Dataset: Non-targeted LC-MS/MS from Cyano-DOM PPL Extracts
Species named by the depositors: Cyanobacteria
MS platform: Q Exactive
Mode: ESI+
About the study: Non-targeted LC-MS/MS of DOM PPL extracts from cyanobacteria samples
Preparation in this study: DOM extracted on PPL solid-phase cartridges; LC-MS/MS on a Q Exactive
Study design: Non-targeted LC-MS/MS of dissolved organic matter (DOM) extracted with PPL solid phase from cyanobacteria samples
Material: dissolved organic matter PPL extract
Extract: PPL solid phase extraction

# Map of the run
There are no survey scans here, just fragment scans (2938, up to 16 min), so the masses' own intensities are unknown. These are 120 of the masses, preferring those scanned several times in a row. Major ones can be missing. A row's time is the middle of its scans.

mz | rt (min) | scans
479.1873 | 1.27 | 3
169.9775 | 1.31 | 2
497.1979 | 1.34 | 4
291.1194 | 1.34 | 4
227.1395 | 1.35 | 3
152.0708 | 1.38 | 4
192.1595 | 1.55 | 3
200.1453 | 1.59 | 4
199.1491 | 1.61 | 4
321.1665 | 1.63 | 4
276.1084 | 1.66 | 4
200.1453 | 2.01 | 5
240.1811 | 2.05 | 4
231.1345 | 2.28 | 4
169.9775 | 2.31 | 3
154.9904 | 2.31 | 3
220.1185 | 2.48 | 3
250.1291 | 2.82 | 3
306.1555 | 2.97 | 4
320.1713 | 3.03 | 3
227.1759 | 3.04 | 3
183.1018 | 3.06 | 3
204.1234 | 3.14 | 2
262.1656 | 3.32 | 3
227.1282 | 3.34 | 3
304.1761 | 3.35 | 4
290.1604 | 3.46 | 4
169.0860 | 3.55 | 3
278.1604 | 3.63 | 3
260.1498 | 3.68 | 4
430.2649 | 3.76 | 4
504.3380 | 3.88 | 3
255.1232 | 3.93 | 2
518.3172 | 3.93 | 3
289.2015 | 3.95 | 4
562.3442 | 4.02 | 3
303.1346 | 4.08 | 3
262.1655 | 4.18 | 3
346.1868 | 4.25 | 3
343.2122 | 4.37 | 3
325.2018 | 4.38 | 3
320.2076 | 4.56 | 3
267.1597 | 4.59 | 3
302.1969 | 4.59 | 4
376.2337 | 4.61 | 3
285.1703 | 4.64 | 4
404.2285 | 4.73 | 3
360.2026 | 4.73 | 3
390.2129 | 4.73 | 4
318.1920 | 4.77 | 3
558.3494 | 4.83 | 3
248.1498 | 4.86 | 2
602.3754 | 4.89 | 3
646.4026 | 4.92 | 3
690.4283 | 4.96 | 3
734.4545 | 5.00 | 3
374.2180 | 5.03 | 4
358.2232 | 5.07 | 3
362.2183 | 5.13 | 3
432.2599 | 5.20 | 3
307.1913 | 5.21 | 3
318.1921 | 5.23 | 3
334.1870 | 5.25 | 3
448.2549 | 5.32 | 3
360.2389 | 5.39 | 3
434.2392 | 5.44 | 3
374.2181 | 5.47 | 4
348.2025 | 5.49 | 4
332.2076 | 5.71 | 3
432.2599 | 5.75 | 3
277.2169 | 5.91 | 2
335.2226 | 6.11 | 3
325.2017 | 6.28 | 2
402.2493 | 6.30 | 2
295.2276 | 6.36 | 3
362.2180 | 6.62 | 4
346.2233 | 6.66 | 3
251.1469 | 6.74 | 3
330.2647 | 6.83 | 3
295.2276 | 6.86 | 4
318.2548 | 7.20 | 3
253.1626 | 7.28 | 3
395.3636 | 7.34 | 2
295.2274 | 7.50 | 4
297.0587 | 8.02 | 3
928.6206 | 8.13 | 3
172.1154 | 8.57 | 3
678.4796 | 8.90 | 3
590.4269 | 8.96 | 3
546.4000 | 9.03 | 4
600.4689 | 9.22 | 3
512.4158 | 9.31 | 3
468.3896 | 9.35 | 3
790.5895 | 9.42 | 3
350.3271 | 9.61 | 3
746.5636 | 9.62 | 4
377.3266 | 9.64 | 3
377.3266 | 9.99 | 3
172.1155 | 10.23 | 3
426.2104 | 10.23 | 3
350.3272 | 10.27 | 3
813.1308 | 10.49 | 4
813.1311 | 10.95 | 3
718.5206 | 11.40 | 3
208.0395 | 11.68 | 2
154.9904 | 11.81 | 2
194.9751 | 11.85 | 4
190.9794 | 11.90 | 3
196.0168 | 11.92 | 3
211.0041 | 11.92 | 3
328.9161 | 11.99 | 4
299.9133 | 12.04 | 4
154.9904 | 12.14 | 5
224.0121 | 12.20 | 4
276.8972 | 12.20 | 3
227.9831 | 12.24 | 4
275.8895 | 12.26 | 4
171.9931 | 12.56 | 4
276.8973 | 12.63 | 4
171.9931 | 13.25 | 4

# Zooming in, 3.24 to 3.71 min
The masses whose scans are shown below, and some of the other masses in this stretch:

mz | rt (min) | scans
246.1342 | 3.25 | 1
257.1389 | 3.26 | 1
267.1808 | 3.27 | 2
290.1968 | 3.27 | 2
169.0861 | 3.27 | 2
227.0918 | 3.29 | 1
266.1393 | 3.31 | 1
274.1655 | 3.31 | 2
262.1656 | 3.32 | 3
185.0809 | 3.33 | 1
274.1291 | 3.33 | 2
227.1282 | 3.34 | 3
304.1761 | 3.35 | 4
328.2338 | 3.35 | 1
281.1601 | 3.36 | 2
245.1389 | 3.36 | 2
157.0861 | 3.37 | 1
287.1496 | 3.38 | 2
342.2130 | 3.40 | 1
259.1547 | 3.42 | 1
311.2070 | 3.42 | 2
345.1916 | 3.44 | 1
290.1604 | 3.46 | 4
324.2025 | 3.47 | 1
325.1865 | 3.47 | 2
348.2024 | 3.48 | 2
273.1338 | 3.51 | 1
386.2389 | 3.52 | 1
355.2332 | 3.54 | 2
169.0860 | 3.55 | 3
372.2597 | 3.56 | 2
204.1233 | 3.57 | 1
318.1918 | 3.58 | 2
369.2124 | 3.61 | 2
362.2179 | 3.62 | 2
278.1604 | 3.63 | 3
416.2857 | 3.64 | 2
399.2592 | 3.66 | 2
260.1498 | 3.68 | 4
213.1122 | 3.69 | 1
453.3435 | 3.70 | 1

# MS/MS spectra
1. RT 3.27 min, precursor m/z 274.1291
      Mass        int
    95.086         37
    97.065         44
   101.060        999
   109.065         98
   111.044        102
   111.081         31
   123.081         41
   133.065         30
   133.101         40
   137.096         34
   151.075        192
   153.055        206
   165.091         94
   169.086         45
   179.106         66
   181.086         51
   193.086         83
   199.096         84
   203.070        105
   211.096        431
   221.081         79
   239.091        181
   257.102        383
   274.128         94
C12H20NO6+; most likely C12H16O6 as [M+NH4]+. No structure assigned.

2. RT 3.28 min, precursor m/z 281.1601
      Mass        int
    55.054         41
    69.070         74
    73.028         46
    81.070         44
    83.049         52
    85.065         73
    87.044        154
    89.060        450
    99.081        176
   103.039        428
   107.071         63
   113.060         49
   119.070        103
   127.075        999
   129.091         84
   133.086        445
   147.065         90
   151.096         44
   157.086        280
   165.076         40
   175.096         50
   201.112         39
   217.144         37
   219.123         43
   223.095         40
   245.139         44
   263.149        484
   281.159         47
C12H25O7+; most likely C12H24O7 as [M+H]+. No structure assigned.

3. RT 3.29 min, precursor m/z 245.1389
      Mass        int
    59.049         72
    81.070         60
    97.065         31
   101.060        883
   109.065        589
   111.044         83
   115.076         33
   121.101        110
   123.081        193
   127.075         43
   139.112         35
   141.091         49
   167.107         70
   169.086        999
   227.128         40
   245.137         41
The ion is C12H21O5+.

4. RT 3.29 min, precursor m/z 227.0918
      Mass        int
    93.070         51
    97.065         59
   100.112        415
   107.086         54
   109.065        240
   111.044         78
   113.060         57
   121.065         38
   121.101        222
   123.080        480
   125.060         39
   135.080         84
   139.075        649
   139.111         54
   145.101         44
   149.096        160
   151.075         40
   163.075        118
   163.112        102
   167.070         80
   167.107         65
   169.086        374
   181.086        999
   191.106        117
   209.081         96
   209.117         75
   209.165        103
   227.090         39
C11H15O5+; most likely C11H14O5 as [M+H]+. No structure assigned.

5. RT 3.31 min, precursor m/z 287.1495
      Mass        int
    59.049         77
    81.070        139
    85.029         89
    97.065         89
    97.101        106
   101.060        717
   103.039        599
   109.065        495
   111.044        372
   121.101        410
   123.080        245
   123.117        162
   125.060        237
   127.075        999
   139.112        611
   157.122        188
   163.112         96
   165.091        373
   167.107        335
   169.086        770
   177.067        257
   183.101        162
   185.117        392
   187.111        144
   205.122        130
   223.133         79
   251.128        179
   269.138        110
The ion is C14H23O6+.

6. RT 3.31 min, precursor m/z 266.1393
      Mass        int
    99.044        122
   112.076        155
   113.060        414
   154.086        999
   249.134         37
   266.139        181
The ion is C14H20NO4+.

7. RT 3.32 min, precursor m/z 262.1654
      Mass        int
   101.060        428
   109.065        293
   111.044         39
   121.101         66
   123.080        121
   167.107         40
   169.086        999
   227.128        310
C12H24NO5+; most likely C12H20O5 as [M+NH4]+. No structure assigned.

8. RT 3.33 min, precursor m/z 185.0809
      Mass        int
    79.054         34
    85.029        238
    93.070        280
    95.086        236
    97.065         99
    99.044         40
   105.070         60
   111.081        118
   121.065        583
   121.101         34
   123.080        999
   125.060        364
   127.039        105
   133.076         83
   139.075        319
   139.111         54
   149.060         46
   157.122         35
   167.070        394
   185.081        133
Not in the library, but it fragments like Hydroxyphenyllactic acid (O=C(O)C(O)Cc1ccc(O)cc1) offset by +2.0157 = +H2. That gives C9H12O4 ([M+H]+). The scaffold is a hypothesis.

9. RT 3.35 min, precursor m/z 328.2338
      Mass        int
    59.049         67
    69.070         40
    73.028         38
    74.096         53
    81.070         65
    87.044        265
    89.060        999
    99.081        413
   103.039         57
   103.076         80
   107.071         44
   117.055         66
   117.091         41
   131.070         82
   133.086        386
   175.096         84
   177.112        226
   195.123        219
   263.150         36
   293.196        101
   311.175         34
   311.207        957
C14H34NO7+; most likely C14H30O7 as [M+NH4]+. No structure assigned.

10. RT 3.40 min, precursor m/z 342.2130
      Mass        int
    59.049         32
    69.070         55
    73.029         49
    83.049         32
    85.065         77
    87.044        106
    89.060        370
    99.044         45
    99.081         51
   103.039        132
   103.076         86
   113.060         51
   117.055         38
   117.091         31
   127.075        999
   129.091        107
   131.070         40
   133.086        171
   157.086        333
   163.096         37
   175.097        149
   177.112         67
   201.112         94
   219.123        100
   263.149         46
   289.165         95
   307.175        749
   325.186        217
C14H32NO8+; most likely C14H28O8 as [M+NH4]+. No structure assigned.
Structure candidates for C14H28O8 [M+NH4]+, most likely first: formylmethyl hexaethylene glycol, O=CCOCCOCCOCCOCCOCCOCCO: 21% | something else: 79%

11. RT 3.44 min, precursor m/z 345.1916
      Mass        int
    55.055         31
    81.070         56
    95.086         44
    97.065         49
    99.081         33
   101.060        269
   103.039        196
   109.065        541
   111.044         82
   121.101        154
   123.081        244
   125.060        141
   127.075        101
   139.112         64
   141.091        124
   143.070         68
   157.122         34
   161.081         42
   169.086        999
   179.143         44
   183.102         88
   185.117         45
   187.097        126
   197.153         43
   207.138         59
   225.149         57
Best ion formula, uncertain: C17H29O7+.

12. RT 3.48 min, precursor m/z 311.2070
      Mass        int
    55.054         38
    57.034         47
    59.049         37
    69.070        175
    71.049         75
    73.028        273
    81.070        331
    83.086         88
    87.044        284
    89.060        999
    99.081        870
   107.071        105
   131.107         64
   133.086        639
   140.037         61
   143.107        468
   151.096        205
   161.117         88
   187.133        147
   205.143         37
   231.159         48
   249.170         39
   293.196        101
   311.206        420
Elutes with scan 9, and together they fit one molecule, C14H30O7, as [M+NH4]+ there and [M+H]+ here. So this ion is probably C14H31O7+.
Structure candidates for C14H30O7 [M+H]+, most likely first: CCC(CO)(COCCO)COCCOCCOCCO (in silico): 13% | CCC(CO)(CO)COCCOCCOCCOCCO: 4% | something else: 83%

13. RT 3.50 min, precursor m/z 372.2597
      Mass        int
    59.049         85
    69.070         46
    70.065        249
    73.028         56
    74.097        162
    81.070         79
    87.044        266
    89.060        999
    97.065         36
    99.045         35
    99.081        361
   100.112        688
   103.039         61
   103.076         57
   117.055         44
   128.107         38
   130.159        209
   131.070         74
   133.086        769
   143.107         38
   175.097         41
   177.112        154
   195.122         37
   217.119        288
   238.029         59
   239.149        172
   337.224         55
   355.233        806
The ion is C16H38NO8+.

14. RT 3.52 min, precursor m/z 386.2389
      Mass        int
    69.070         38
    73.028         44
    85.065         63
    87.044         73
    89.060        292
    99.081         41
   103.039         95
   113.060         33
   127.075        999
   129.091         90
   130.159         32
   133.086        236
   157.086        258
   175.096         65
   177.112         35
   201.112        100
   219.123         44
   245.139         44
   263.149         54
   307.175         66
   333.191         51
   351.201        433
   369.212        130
C16H36NO9+; most likely C16H32O9 as [M+NH4]+. No structure assigned.

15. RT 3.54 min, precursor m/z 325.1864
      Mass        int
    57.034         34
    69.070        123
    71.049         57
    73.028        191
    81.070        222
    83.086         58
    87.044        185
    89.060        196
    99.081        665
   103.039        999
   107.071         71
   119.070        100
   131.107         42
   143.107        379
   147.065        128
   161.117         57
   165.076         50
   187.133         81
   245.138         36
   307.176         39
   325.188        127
Appears at about the same time as scan 10, and together they fit one molecule, C14H28O8, as [M+NH4]+ there and [M+H]+ here. That would make the ion C14H29O8+.

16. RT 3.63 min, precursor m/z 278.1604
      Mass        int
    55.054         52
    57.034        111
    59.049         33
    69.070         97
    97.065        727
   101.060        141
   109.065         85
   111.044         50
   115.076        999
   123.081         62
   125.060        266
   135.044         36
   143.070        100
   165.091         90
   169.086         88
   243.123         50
C12H24NO6+; most likely C12H20O6 as [M+NH4]+. No structure assigned.

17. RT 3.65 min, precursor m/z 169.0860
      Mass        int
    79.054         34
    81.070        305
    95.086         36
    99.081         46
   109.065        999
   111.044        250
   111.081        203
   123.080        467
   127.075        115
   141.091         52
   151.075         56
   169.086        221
The ion is C9H13O3+.

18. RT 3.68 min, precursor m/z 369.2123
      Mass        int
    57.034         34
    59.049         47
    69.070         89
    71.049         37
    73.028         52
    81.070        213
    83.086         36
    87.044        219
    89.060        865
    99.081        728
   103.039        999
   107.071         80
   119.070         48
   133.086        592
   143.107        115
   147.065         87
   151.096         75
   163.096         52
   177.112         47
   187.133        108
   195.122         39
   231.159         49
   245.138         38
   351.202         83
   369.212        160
C16H33O9+; most likely C16H32O9 as [M+H]+. No structure assigned.

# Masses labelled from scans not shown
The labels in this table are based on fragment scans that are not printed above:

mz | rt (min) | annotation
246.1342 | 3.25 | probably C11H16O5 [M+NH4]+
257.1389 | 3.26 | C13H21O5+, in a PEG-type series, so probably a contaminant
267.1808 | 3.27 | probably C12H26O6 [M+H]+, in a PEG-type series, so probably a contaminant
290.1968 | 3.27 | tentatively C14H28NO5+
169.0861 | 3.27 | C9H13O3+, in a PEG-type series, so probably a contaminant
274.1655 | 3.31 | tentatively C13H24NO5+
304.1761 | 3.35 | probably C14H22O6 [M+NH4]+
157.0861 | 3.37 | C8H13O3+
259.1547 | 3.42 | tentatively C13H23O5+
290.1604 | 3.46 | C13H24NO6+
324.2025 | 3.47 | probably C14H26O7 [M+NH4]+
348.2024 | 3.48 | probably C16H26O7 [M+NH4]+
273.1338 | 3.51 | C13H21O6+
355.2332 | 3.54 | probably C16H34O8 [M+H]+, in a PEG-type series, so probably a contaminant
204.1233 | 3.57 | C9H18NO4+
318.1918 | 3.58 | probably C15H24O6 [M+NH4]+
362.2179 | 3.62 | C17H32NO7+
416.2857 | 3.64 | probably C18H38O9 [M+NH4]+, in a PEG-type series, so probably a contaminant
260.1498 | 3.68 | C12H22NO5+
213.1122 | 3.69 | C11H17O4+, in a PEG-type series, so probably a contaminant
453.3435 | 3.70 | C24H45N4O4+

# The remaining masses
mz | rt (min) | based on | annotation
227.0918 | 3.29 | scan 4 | probably C11H14O5 [M+H]+
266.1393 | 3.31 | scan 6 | C14H20NO4+
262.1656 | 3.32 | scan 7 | probably C12H20O5 [M+NH4]+
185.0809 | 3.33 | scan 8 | probably C9H12O4 [M+H]+
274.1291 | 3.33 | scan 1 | probably C12H16O6 [M+NH4]+
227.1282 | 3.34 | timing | probably [M+H-H2O]+ of the molecule that gives 262.1656 (C12H20O5)
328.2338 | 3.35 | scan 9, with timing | probably [M+NH4]+ of the molecule that gives 311.2070 (C14H30O7), in a PEG-type series, so probably a contaminant
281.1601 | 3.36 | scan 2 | probably C12H24O7 [M+H]+, in a PEG-type series, so probably a contaminant
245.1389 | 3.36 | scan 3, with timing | probably [M+H]+ of the molecule that gives 262.1656 (C12H20O5)
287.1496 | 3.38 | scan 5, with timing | probably [M+H]+ of the molecule that gives 304.1761 (C14H22O6)
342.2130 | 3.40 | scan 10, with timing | probably [M+NH4]+ of the molecule that gives 325.1865 (C14H28O8), in a PEG-type series, so probably a contaminant
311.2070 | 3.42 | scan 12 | probably C14H30O7 [M+H]+, in a PEG-type series, so probably a contaminant
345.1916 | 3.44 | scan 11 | tentatively C17H29O7+, in a PEG-type series, so probably a contaminant
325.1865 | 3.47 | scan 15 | probably C14H28O8 [M+H]+, in a PEG-type series, so probably a contaminant
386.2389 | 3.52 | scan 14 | probably C16H32O9 [M+NH4]+, in a PEG-type series, so probably a contaminant
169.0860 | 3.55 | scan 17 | C9H13O3+, in a PEG-type series, so probably a contaminant
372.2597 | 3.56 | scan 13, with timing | probably [M+NH4]+ of the molecule that gives 355.2332 (C16H34O8), in a PEG-type series, so probably a contaminant
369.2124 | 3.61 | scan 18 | probably C16H32O9 [M+H]+, in a PEG-type series, so probably a contaminant
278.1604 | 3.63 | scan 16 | probably C12H20O6 [M+NH4]+
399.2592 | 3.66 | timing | probably [M+H]+ of the molecule that gives 416.2857 (C18H38O9), in a PEG-type series, so probably a contaminant

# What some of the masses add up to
- At 3.32 min, 3 masses probably come from one molecule, C12H20O5: 262.1656 [M+NH4]+, 245.1389 [M+H]+ and 227.1282 [M+H-H2O]+.
- At 3.35 min, 2 masses probably come from one molecule, C14H22O6: 304.1761 [M+NH4]+ and 287.1496 [M+H]+.
- At 3.42 min, 2 masses probably come from one molecule, C14H30O7, in a PEG-type series, so probably a contaminant: 311.2070 [M+H]+ and 328.2338 [M+NH4]+.
- At 3.47 min, 2 masses probably come from one molecule, C14H28O8, in a PEG-type series, so probably a contaminant: 325.1865 [M+H]+ and 342.2130 [M+NH4]+.
- At 3.54 min, 2 masses probably come from one molecule, C16H34O8, in a PEG-type series, so probably a contaminant: 355.2332 [M+H]+ and 372.2597 [M+NH4]+.
- At 3.64 min, 2 masses probably come from one molecule, C18H38O9, in a PEG-type series, so probably a contaminant: 416.2857 [M+NH4]+ and 399.2592 [M+H]+.